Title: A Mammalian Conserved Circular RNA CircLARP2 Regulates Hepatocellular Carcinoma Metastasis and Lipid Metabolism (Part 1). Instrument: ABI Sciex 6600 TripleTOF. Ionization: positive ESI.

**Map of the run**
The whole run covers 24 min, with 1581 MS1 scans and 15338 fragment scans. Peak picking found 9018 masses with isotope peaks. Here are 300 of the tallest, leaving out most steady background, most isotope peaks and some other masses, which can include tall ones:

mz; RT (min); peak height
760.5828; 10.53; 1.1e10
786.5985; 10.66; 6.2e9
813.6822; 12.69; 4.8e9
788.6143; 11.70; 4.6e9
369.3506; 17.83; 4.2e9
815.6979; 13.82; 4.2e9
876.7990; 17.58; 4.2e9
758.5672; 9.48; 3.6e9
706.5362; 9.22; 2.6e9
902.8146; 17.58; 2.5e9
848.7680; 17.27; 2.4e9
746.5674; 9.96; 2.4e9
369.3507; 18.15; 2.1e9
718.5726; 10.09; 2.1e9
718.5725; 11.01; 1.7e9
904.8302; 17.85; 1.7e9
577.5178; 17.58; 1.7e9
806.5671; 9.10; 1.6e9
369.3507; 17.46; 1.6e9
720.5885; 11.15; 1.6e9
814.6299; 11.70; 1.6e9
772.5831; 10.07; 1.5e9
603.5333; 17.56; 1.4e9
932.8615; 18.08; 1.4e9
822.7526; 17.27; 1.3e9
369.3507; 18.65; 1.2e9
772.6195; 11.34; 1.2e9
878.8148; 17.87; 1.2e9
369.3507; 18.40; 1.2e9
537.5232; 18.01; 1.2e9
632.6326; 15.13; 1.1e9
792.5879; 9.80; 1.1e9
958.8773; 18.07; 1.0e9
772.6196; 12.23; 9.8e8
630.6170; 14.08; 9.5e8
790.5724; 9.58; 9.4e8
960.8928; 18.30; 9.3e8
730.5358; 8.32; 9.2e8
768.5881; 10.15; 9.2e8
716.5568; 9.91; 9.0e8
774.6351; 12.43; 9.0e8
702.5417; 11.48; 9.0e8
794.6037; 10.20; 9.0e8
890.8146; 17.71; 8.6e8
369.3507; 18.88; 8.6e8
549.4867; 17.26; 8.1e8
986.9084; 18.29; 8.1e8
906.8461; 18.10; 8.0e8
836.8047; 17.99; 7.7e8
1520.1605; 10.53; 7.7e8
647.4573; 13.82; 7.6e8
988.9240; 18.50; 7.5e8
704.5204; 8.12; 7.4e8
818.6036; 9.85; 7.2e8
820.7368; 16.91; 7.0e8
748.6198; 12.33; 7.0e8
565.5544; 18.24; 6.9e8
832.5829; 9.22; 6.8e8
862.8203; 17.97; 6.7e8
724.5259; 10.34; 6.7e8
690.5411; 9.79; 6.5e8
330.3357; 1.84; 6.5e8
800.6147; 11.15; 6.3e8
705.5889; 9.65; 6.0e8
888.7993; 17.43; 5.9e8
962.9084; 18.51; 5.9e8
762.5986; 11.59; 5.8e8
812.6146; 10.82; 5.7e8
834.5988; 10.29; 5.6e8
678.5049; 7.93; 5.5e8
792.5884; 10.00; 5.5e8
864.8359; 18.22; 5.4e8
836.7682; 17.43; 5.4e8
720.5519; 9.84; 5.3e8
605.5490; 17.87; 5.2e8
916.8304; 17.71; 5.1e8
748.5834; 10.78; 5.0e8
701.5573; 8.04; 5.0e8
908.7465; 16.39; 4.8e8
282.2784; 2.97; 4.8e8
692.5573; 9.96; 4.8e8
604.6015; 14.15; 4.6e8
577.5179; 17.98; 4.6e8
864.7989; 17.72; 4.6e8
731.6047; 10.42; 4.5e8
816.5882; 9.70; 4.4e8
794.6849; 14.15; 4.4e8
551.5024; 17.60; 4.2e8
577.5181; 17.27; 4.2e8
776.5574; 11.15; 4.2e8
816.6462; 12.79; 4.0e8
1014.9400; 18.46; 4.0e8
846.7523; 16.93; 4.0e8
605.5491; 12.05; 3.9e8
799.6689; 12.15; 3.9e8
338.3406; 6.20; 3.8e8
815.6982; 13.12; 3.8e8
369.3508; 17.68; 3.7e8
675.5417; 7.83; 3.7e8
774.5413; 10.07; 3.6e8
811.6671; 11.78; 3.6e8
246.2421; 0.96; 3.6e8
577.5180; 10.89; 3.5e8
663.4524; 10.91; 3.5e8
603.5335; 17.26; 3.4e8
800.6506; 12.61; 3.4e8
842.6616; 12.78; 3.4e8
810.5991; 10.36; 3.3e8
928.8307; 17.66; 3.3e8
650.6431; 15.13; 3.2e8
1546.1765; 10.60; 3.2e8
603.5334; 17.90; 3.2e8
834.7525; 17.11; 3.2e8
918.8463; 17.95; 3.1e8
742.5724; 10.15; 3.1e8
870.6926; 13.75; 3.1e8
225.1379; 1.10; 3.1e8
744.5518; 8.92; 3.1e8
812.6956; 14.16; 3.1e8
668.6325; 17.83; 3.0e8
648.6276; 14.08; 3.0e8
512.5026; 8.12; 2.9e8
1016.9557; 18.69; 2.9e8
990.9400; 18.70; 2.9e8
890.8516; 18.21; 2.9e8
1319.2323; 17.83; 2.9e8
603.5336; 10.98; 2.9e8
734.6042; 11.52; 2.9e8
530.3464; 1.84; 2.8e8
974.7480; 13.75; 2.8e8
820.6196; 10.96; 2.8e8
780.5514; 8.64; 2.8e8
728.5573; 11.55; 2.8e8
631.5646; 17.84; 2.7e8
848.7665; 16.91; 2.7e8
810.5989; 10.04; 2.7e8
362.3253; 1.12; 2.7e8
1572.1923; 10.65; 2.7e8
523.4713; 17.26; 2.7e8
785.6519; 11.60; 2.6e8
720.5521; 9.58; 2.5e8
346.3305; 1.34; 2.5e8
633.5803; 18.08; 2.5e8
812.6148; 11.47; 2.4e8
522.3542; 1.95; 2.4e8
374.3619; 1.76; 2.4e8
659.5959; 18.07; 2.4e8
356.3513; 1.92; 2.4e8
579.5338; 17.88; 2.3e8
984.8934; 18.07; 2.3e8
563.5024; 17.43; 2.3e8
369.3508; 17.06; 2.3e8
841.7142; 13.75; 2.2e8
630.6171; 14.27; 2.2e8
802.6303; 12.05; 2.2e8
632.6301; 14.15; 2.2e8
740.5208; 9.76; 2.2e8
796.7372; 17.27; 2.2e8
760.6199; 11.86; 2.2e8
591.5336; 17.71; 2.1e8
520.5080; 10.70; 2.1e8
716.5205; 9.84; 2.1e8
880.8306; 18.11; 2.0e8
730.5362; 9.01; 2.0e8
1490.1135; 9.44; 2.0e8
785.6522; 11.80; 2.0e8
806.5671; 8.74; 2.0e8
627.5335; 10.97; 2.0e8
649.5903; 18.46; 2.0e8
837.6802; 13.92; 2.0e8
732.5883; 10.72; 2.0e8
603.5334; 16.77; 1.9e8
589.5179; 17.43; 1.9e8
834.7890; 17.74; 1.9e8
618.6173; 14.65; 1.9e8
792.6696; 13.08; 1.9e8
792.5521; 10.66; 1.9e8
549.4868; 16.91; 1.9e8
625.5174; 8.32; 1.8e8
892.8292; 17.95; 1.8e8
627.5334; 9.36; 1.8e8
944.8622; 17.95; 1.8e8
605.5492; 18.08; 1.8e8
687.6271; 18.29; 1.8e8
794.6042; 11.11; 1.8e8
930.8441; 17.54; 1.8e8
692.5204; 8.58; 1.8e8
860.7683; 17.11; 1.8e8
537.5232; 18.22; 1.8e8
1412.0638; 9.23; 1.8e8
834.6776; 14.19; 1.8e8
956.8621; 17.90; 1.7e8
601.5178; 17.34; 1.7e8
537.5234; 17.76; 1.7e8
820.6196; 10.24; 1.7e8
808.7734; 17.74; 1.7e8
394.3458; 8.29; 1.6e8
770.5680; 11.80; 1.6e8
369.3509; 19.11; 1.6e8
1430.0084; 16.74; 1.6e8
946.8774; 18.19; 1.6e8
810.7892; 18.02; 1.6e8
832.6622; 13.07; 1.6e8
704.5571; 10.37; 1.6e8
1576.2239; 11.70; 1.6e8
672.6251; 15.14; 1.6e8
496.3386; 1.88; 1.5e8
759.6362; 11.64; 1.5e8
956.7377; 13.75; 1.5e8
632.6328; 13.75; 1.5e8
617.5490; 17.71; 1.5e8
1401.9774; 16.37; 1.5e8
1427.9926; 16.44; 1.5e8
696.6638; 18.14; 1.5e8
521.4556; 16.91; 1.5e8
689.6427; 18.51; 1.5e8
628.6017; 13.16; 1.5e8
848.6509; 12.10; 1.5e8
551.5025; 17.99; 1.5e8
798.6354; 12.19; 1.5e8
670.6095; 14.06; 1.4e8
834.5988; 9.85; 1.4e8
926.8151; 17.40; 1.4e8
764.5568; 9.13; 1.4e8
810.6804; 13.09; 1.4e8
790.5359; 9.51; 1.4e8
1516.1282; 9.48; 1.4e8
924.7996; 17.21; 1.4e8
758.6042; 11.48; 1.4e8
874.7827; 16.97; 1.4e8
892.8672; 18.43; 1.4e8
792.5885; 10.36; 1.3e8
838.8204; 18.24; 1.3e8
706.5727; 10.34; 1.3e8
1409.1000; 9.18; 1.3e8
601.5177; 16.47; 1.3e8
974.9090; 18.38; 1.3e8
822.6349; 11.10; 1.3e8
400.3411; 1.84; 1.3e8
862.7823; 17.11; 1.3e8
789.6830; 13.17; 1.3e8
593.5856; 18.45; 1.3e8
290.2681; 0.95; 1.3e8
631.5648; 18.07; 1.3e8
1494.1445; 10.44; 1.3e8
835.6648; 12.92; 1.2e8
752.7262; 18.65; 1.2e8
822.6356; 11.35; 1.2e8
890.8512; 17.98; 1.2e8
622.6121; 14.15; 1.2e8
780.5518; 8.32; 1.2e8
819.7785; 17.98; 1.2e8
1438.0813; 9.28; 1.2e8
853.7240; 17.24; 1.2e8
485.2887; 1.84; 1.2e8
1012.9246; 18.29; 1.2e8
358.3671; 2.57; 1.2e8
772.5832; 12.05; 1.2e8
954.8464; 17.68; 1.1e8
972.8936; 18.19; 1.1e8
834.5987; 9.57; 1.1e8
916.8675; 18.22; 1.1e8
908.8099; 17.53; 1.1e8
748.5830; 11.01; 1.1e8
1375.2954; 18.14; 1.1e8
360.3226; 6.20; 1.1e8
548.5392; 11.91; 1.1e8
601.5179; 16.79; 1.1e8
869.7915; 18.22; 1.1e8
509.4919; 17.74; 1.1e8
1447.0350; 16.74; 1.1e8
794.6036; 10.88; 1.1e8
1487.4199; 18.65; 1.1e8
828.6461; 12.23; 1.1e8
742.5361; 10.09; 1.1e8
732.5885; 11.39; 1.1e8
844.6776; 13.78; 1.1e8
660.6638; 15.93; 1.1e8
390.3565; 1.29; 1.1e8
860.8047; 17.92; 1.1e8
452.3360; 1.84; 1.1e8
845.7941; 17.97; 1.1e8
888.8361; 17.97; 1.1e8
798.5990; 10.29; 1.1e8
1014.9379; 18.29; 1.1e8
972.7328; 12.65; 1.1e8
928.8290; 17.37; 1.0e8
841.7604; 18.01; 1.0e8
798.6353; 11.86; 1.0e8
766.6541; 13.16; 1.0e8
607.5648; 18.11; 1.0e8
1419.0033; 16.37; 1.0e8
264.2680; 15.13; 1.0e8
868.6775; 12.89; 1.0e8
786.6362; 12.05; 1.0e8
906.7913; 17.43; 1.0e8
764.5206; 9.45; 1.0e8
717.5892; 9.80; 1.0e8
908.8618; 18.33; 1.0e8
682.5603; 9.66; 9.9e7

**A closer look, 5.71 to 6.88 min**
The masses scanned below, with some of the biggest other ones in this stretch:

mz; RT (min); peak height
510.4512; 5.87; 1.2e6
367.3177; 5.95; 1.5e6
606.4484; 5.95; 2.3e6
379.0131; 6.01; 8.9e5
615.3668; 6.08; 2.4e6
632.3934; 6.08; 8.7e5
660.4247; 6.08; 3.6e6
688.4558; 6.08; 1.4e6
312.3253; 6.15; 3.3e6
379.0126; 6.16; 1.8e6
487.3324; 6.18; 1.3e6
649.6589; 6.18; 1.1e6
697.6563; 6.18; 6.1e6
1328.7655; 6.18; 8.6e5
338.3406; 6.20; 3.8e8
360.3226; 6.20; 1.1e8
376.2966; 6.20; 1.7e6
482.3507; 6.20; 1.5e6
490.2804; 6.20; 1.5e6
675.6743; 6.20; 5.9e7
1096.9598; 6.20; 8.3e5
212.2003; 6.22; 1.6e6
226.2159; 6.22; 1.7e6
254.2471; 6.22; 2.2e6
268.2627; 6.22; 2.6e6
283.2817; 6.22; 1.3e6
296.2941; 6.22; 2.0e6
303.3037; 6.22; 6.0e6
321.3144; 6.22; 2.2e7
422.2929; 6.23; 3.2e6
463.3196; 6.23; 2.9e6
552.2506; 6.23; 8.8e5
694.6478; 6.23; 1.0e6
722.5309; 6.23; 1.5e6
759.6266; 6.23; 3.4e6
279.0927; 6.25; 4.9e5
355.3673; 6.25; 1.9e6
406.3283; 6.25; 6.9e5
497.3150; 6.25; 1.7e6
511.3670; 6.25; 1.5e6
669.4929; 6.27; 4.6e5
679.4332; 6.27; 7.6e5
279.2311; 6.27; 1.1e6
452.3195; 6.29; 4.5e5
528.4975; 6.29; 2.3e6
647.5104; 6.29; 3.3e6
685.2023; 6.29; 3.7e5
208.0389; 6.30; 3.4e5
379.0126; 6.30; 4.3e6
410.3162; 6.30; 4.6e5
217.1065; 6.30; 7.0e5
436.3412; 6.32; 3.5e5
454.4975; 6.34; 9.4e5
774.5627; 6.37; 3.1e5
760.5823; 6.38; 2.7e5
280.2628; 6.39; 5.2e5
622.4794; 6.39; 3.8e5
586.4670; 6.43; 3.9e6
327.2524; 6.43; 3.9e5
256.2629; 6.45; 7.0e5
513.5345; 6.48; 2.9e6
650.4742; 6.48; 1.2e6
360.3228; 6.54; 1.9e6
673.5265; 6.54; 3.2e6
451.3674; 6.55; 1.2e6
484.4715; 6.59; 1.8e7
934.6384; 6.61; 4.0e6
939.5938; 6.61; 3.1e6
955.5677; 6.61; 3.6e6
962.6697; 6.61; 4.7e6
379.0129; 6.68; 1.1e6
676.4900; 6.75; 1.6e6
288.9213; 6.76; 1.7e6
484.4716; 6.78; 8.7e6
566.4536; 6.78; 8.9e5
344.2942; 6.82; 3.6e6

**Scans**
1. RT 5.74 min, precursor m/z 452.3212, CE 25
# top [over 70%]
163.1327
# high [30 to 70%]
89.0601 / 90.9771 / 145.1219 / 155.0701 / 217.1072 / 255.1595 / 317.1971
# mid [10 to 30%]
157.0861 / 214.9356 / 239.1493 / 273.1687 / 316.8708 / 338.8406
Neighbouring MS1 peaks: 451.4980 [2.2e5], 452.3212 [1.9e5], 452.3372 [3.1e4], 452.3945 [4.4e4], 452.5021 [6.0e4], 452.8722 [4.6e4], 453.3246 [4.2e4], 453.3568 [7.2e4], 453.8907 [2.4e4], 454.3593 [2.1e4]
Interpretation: [M+NH4]+ of C22H42O8; best candidate, uncertain: Bis[2-(2-butoxyethoxy)ethyl] hexandioate, CCCCOCCOCCOC(=O)CCCCC(=O)OCCOCCOCCCC.
Peak assignments: m/z 89.0601 C4H9O2+; m/z 145.1219 C8H17O2+; m/z 155.0701 C8H11O3+; m/z 157.0861 C8H13O3+; m/z 163.1327 C8H19O3+; m/z 217.1072 C10H17O5+; m/z 239.1493 C10H23O6+
Chance of each structure for C22H42O8 [M+NH4]+: Bis[2-(2-butoxyethoxy)ethyl] hexandioate, CCCCOCCOCCOC(=O)CCCCC(=O)OCCOCCOCCCC: 0.65; bis[2-(2-butoxyethoxy)ethyl] 2-propylpropanedioate, CCCCOCCOCCOC(=O)C(CCC)C(=O)OCCOCCOCCCC: 0.03; none of these: 0.32

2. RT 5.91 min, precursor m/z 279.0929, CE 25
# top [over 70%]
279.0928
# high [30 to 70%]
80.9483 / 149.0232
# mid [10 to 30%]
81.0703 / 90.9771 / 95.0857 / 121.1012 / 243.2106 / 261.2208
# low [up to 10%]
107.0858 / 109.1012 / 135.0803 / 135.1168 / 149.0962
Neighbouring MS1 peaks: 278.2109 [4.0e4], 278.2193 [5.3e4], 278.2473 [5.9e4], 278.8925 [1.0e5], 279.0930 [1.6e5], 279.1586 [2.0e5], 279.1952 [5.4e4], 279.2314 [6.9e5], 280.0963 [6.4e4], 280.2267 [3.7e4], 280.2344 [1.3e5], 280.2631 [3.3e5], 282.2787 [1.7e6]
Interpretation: No confident match or formula. The spectrum may be mixed.

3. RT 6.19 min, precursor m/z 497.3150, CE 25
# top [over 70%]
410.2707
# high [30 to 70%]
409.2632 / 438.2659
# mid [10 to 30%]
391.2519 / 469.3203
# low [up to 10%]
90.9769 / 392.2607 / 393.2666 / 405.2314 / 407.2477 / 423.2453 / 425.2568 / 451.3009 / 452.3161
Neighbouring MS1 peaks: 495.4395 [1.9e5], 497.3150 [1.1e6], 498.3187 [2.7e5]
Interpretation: Tentative formulas, best first: C33H41N2O2+, score 0.60; C25H45N4O4S+, score 0.10. If right, neutral C33H40N2O2, [M+H]+. Under C33H41N2O2+: fragments: 469.3203 C32H41N2O+, 409.2632 C29H33N2+, 407.2477 C29H31N2+.

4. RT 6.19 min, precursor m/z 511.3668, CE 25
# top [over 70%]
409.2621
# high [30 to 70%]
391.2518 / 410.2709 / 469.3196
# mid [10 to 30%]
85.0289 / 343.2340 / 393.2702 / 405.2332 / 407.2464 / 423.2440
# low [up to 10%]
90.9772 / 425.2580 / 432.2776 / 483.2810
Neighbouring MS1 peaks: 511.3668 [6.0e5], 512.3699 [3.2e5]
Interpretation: By mass alone: 85.0289 C4H5O2+. Tentative formulas, best first: C26H57O5P2+, score 0.14.

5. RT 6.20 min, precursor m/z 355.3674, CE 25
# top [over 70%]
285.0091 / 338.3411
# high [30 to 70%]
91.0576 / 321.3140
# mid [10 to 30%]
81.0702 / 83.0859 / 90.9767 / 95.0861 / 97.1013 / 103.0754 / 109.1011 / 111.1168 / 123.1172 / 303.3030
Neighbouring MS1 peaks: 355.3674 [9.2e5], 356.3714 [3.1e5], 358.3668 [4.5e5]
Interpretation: Ion formula probably C22H47N2O+.
Peak assignments: m/z 81.0702 C6H9+; m/z 83.0859 C6H11+; m/z 95.0861 C7H11+; m/z 97.1013 C7H13+; m/z 109.1011 C8H13+; m/z 111.1168 C8H15+; m/z 123.1172 C9H15+; m/z 338.3411 C22H44NO+ loss of NH3

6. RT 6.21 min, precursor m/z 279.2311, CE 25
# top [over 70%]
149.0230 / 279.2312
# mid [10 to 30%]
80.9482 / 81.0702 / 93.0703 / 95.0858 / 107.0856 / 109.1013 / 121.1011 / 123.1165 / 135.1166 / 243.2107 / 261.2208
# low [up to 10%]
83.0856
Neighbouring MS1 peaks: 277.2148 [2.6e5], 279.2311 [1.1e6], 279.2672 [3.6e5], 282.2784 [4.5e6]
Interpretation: Ion formula C18H31O2+; adduct and structure open.
Peak assignments: m/z 81.0702 C6H9+ loss of C12H22O2; m/z 83.0856 C6H11+ loss of C12H20O2; m/z 93.0703 C7H9+ loss of C11H22O2; m/z 95.0858 C7H11+ loss of C11H20O2; m/z 107.0856 C8H11+ loss of C10H20O2; m/z 109.1013 C8H13+ loss of C10H18O2; m/z 121.1011 C9H13+ loss of C9H18O2; m/z 123.1165 C9H15+ loss of C9H16O2; m/z 135.1166 C10H15+ loss of C8H16O2; m/z 243.2107 C18H27+ loss of 2 H2O; m/z 261.2208 C18H29O+ loss of H2O; m/z 279.2312 precursor

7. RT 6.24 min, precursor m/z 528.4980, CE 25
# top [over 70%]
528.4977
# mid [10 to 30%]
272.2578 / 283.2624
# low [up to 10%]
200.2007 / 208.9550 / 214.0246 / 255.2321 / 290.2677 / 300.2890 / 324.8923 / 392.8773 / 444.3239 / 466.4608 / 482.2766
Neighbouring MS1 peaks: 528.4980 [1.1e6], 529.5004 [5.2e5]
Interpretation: Ion formula probably C32H66NO4+.
Peak assignments: m/z 200.2007 C12H26NO+; m/z 255.2321 C16H31O2+; m/z 272.2578 C16H34NO2+; m/z 300.2890 C18H38NO2+; m/z 466.4608 C30H60NO2+ loss of C2H6O2; m/z 528.4977 precursor
Chance of each structure for C32H65NO4 [M+H]+: CCCCCCCCCCCCCCCC(=O)OCCN(CCCCCCCCCC)CCOCCO (in silico): 0.10; none of these: 0.90

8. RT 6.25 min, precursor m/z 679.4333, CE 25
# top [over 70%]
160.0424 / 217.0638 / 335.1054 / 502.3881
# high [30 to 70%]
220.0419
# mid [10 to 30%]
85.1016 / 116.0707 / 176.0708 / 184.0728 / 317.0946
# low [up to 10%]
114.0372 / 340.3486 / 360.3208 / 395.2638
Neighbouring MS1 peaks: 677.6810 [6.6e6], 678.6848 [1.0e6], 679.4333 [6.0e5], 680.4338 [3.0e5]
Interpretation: By mass alone: 116.0707 C5H10NO2+, 85.1016 C6H13+.

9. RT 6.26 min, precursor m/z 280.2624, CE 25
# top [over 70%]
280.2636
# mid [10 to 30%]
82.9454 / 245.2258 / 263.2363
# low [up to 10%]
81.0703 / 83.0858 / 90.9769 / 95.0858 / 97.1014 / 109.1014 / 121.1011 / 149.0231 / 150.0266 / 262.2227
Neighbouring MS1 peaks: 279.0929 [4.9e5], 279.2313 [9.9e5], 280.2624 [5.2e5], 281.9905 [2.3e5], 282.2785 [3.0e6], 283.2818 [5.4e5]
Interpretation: Tentatively the lipid FA 18:2 amide (C18H33NO, [M+H]+).
Peak assignments: m/z 81.0703 C6H9+ loss of C12H25NO; m/z 83.0858 C6H11+ loss of C12H23NO; m/z 95.0858 C7H11+ loss of C11H23NO; m/z 97.1014 C7H13+ loss of C11H21NO; m/z 109.1014 C8H13+ loss of C10H21NO; m/z 121.1011 C9H13+ loss of C9H21NO; m/z 245.2258 C18H29+ loss of H2O + NH3; m/z 263.2363 C18H31O+ loss of NH3; m/z 280.2636 precursor

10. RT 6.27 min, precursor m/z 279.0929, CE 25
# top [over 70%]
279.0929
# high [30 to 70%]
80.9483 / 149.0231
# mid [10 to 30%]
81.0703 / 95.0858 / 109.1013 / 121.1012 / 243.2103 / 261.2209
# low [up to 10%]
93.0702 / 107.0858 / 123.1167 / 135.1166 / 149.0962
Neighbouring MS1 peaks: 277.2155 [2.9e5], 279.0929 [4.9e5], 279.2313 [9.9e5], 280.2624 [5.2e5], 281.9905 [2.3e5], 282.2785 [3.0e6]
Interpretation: Unknown. The spectrum may be mixed.

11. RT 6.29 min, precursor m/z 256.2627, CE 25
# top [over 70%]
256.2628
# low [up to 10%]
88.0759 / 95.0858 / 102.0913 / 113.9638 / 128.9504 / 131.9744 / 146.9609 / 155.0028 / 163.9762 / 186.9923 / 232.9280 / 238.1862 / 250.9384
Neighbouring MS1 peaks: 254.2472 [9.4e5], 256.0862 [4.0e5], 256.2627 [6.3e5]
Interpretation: Ion formula probably C16H34NO+. The call may need more than this one scan.

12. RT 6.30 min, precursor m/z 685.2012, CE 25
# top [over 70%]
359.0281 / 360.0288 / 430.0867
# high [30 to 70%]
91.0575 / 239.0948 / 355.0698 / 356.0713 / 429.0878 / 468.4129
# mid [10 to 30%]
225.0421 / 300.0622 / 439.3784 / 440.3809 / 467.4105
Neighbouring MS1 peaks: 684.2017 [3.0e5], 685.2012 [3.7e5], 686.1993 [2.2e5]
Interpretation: Likely siloxane background ion.

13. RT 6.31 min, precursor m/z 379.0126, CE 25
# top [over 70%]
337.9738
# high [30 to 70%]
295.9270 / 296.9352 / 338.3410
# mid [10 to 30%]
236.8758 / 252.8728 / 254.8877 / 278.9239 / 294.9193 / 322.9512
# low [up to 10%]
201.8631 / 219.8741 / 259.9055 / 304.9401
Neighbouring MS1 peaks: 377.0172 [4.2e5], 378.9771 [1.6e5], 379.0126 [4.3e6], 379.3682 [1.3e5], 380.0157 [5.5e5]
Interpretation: Likely inorganic or metal-containing ion.

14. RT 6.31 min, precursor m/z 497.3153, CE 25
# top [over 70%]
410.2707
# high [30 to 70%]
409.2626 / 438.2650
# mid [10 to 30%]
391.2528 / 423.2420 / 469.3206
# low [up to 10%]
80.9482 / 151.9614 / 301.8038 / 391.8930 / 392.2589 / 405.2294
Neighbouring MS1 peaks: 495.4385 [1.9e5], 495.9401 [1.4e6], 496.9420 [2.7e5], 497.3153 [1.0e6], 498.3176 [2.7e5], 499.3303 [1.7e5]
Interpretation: Tentative formulas, best first: C24H51O6P2+, score 0.40.

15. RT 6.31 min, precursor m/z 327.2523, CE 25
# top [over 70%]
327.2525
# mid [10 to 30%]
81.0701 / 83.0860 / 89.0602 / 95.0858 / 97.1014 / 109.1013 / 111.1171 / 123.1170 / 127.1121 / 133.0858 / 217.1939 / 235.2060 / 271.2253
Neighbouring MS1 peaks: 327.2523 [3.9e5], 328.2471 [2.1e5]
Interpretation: Ion formula C19H35O4+; adduct and structure open. This scan alone may not settle the call.
Peak assignments: m/z 81.0701 C6H9+; m/z 83.0860 C6H11+; m/z 95.0858 C7H11+; m/z 97.1014 C7H13+; m/z 109.1013 C8H13+; m/z 111.1171 C8H15+; m/z 123.1170 C9H15+; m/z 127.1121 C8H15O+; m/z 235.2060 C16H27O+ loss of C3H8O3; m/z 327.2525 precursor

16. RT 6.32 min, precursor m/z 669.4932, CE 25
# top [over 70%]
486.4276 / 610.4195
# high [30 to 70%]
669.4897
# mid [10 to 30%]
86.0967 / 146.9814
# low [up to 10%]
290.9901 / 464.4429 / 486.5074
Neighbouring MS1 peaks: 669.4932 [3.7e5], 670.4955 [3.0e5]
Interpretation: Tentatively the lipid SM 30:1;O2 (C35H71N2O6P, [M+Na]+).
Peak assignments: m/z 86.0967 C5H12N+; m/z 146.9814 C2H5NaO4P+; m/z 486.4276 C30H57NNaO2+ loss of C5H14NO4P; m/z 610.4195 C32H62NNaO6P+ loss of C3H9N; m/z 669.4897 precursor

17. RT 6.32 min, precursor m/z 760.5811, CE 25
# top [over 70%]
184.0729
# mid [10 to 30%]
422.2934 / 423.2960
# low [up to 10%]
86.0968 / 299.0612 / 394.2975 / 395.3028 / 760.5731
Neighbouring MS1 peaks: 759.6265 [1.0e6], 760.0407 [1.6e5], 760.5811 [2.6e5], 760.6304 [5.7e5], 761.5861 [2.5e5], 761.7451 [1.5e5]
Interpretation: C42H83NO8P+; most likely C42H82NO8P as [M+H]+. No structure assigned. The spectrum may be mixed.
Peak assignments: m/z 184.0729 C5H15NO4P+

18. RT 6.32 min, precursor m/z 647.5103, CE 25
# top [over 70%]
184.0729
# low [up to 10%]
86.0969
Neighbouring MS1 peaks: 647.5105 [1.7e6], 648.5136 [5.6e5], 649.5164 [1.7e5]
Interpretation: Elutes with scan 16, and together they fit one molecule, C35H71N2O6P, as [M+Na]+ there and [M+H]+ here. The ion is then C35H72N2O6P+.
Peak assignments: m/z 184.0729 C5H15NO4P+

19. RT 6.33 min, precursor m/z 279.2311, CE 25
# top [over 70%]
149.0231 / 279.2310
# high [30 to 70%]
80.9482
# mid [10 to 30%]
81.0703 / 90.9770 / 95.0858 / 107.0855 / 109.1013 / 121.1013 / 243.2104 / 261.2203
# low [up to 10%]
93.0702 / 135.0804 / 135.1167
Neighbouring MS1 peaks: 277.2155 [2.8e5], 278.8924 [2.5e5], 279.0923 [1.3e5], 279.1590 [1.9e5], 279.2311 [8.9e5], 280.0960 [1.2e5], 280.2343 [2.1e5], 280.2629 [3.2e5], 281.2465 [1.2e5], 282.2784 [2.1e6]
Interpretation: Ion formula C18H31O2+; adduct and structure open.

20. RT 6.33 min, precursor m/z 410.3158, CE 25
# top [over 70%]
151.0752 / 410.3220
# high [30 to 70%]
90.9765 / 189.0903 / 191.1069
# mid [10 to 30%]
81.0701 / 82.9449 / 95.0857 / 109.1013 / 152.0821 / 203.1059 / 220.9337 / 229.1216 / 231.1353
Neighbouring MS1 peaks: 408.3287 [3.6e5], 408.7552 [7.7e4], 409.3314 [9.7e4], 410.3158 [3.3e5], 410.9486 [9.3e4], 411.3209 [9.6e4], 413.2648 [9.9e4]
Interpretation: By mass alone: 152.0821 C7H10N3O+, 109.1013 C8H13+, 95.0857 C7H11+, 81.0701 C6H9+.

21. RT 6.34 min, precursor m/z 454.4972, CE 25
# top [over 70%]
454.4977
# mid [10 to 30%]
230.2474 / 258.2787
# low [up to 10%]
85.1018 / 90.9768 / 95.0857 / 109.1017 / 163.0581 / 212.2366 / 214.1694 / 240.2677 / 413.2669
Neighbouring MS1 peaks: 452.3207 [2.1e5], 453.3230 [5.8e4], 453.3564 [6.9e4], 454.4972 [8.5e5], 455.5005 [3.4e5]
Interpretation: Ion formula C30H64NO+; adduct and structure open.
Peak assignments: m/z 95.0857 C7H11+; m/z 212.2366 C14H30N+; m/z 230.2474 C14H32NO+; m/z 258.2787 C16H36NO+ loss of C14H28; m/z 454.4977 precursor
Chance of each structure for C30H63NO [M+H]+: N-tetradecylhexadecan-1-amine oxide, CCCCCCCCCCCCCCCC[NH+]([O-])CCCCCCCCCCCCCC: 0.34; none of these: 0.66

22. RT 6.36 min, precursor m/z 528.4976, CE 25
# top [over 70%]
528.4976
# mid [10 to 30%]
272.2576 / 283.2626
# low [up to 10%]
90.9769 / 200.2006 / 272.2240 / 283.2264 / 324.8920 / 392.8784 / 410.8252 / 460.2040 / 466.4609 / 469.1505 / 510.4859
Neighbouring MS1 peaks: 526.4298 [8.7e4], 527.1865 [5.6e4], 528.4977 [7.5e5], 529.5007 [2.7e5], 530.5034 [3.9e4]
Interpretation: C32H66NO4+; most likely C32H65NO4 as [M+H]+. No structure assigned.
Peak assignments: m/z 200.2006 C12H26NO+; m/z 283.2264 C17H31O3+; m/z 283.2626 C18H35O2+; m/z 466.4609 C30H60NO2+ loss of C2H6O2; m/z 528.4976 precursor
Chance of each structure for C32H65NO4 [M+H]+: CCCCCCCCCCCCCCCC(=O)OCCN(CCCCCCCCCC)CCOCCO (in silico): 0.20; none of these: 0.80

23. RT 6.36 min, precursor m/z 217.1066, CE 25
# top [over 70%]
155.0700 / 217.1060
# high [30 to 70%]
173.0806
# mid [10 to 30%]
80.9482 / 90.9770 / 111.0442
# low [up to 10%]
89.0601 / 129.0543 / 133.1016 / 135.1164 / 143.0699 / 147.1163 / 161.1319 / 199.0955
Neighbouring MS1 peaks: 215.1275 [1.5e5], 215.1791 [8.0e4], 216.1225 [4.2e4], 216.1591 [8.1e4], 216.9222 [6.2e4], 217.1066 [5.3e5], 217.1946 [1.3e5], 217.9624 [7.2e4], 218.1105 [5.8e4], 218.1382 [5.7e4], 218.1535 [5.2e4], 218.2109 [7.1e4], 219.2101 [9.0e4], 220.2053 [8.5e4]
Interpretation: C10H17O5+; most likely C10H16O5 as [M+H]+. No structure assigned.
Peak assignments: m/z 89.0601 C4H9O2+ loss of C6H8O3; m/z 111.0442 C6H7O2+ loss of C4H10O3; m/z 129.0543 C6H9O3+ loss of C4H8O2; m/z 143.0699 C7H11O3+ loss of C3H6O2; m/z 155.0700 C8H11O3+ loss of C2H6O2; m/z 173.0806 C8H13O4+ loss of C2H4O; m/z 217.1060 precursor
Chance of each structure: Lactone G (AA-DEG), O=C1CCCCC(=O)OCCOCCO1 as [M+H]+: 0.29; bis(2-hydroxyethyl) hexanedioate, O=C(CCCCC(=O)OCCO)OCCO as [M+H-H2O]+: 0.05; none of these: 0.66

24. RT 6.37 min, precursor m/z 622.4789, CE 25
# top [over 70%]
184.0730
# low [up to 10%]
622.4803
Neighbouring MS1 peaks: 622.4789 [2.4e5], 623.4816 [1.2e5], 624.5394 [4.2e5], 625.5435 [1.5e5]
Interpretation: Lipid PC O-25:0 (C33H68NO7P, [M+H]+); chains and positions are not fixed.
Peak assignments: m/z 184.0730 C5H15NO4P+; m/z 622.4803 precursor

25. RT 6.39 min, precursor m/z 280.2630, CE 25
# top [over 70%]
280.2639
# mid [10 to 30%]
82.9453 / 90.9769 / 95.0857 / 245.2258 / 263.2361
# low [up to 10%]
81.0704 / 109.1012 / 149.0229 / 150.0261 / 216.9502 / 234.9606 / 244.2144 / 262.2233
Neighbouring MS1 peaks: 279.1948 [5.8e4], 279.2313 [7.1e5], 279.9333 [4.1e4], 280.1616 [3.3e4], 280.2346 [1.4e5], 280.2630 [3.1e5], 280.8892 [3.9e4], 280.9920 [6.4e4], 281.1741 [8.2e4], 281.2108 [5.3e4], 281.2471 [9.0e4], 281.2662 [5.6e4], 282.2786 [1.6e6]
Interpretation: Ion formula C18H34NO+; adduct and structure open. This scan alone may not settle the call.

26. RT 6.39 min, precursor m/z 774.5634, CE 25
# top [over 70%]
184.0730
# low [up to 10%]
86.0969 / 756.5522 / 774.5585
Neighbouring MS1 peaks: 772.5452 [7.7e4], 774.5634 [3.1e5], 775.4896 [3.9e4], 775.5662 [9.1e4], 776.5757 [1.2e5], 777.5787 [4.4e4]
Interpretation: Probably PC 34:2;O, C42H80NO9P, as [M+H]+.
Peak assignments: m/z 184.0730 C5H15NO4P+; m/z 756.5522 C42H79NO8P+ loss of H2O; m/z 774.5585 precursor

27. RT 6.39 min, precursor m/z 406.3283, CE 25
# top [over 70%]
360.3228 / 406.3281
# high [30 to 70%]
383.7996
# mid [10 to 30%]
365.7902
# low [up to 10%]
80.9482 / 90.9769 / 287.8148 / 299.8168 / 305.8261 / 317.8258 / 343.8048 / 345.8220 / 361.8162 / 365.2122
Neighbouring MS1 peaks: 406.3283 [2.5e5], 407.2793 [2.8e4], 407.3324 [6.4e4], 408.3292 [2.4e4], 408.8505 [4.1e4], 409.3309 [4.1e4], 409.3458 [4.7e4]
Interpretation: Ion formula C23H45NNaO3+; adduct and structure open. Another ion of the same compound would help confirm this.
Peak assignments: m/z 360.3228 C22H43NNaO+ loss of CH2O2; m/z 406.3281 precursor

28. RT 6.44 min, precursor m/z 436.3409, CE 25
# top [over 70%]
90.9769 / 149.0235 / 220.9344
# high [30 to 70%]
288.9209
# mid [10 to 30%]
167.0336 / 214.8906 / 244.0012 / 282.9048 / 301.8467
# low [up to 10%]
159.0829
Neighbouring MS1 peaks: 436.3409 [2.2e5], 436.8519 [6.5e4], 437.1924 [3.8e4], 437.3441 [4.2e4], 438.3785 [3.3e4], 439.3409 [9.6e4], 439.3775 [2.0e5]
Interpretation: Ion formula C26H46NO4+; adduct and structure open. Another ion of the same compound would help confirm this. Some main peaks are unassigned, so the spectrum may be mixed.

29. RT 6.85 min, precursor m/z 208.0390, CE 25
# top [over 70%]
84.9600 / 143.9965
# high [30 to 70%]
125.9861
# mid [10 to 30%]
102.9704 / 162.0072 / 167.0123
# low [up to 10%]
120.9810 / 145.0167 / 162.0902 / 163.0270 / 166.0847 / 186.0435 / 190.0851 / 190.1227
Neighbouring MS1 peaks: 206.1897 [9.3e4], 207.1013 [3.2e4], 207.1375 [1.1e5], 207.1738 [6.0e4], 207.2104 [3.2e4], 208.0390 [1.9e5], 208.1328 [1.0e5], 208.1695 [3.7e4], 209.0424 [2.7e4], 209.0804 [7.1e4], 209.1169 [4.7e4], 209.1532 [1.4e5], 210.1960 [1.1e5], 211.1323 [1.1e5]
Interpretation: Probably not a sample metabolite as such: calcium adduct ion, CaC7H10N3O2+.

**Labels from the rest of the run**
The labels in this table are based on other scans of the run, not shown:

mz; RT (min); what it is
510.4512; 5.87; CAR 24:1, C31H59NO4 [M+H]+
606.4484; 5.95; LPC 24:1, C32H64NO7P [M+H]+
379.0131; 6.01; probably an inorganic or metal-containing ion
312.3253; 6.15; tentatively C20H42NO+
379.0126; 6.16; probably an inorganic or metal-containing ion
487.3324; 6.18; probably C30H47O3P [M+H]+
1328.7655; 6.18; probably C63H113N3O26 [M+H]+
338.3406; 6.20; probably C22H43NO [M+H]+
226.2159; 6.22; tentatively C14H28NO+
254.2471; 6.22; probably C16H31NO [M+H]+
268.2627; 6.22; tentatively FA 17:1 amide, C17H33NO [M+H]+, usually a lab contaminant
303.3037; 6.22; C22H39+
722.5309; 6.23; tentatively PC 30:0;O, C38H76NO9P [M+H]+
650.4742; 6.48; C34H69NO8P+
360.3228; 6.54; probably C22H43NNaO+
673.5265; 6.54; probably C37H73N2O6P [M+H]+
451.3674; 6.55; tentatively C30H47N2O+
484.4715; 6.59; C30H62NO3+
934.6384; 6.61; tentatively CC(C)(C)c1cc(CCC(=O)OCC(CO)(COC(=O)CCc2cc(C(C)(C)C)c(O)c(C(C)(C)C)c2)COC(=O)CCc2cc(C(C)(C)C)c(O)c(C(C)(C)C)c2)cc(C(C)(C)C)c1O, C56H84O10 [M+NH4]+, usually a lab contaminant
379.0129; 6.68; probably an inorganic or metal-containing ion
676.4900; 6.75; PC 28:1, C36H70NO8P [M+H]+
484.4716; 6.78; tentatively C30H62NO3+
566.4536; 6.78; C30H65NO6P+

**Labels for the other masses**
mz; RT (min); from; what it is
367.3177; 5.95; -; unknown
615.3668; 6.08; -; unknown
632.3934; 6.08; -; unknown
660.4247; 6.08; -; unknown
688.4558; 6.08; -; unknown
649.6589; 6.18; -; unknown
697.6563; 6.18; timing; probably [2M+Na]+ of the molecule that gives 338.3406 (C22H43NO)
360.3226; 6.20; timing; probably [M+Na]+ of the molecule that gives 338.3406 (C22H43NO)
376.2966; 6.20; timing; probably [M+K]+ of the molecule that gives 338.3406 (C22H43NO)
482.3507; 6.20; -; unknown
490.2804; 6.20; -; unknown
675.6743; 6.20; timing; probably [2M+H]+ of the molecule that gives 338.3406 (C22H43NO)
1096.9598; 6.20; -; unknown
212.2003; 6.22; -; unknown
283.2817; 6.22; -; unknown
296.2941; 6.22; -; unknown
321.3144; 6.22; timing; probably [M+H-NH3]+ of the molecule that gives 338.3406 (C22H43NO)
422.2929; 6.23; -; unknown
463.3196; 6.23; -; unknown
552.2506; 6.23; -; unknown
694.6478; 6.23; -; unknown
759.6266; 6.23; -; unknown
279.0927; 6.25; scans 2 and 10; unknown
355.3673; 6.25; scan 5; tentatively C22H47N2O+
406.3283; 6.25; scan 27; probably C23H45NNaO3+
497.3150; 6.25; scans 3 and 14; unknown
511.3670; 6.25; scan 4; unknown
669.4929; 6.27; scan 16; tentatively SM 30:1;O2, C35H71N2O6P [M+Na]+
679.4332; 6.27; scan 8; unknown
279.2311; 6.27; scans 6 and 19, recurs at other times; C18H31O2+ (perhaps background, or a peak's tail)
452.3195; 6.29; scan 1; tentatively Bis[2-(2-butoxyethoxy)ethyl] hexandioate, C22H42O8 [M+NH4]+, usually a lab contaminant
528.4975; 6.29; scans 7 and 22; probably C32H65NO4 [M+H]+
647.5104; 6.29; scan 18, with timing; probably [M+H]+ of the molecule that gives 669.4929 (tentatively SM 30:1;O2)
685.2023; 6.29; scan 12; probably a siloxane background ion
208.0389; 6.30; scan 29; probably a calcium adduct ion
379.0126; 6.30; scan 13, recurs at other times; probably an inorganic or metal-containing ion (perhaps background, or a peak's tail)
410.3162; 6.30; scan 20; unknown
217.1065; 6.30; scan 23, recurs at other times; probably C10H16O5 [M+H]+ (perhaps background, or a peak's tail)
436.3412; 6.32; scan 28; probably C26H46NO4+ (the spectrum may be mixed)
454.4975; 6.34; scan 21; C30H64NO+
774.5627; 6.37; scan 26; likely PC 34:2;O, C42H80NO9P [M+H]+
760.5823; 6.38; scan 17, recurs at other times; probably C42H82NO8P [M+H]+ (the spectrum may be mixed) (perhaps background, or a peak's tail)
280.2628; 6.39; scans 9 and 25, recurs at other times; tentatively FA 18:2 amide, C18H33NO [M+H]+ (perhaps background, or a peak's tail)
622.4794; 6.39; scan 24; PC O-25:0, C33H68NO7P [M+H]+
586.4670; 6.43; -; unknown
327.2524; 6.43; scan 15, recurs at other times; probably C19H35O4+ (perhaps background, or a peak's tail)
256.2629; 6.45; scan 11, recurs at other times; tentatively C16H34NO+ (perhaps background, or a peak's tail)
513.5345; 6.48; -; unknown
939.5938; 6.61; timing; probably [M+Na]+ of the molecule that gives 934.6384 (C56H84O10), usually a lab contaminant
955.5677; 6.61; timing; probably [M+K]+ of the molecule that gives 934.6384 (C56H84O10), usually a lab contaminant
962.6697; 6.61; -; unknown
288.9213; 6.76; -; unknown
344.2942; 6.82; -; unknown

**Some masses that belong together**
- At 6.20 min, 6 masses probably come from one molecule, C22H43NO: 338.3406 [M+H]+, 360.3226 [M+Na]+, 376.2966 [M+K]+, 675.6743 [2M+H]+, 697.6563 [2M+Na]+ and 321.3144 [M+H-NH3]+.
- At 6.27 min, 2 masses probably come from one molecule, tentatively SM 30:1;O2 (C35H71N2O6P): 669.4929 [M+Na]+ and 647.5104 [M+H]+.
- At 6.61 min, 3 masses probably come from one molecule, tentatively CC(C)(C)c1cc(CCC(=O)OCC(CO)(COC(=O)CCc2cc(C(C)(C)C)c(O)c(C(C)(C)C)c2)COC(=O)CCc2cc(C(C)(C)C)c(O)c(C(C)(C)C)c2)cc(C(C)(C)C)c1O (C56H84O10), usually a lab contaminant: 934.6384 [M+NH4]+, 939.5938 [M+Na]+ and 955.5677 [M+K]+.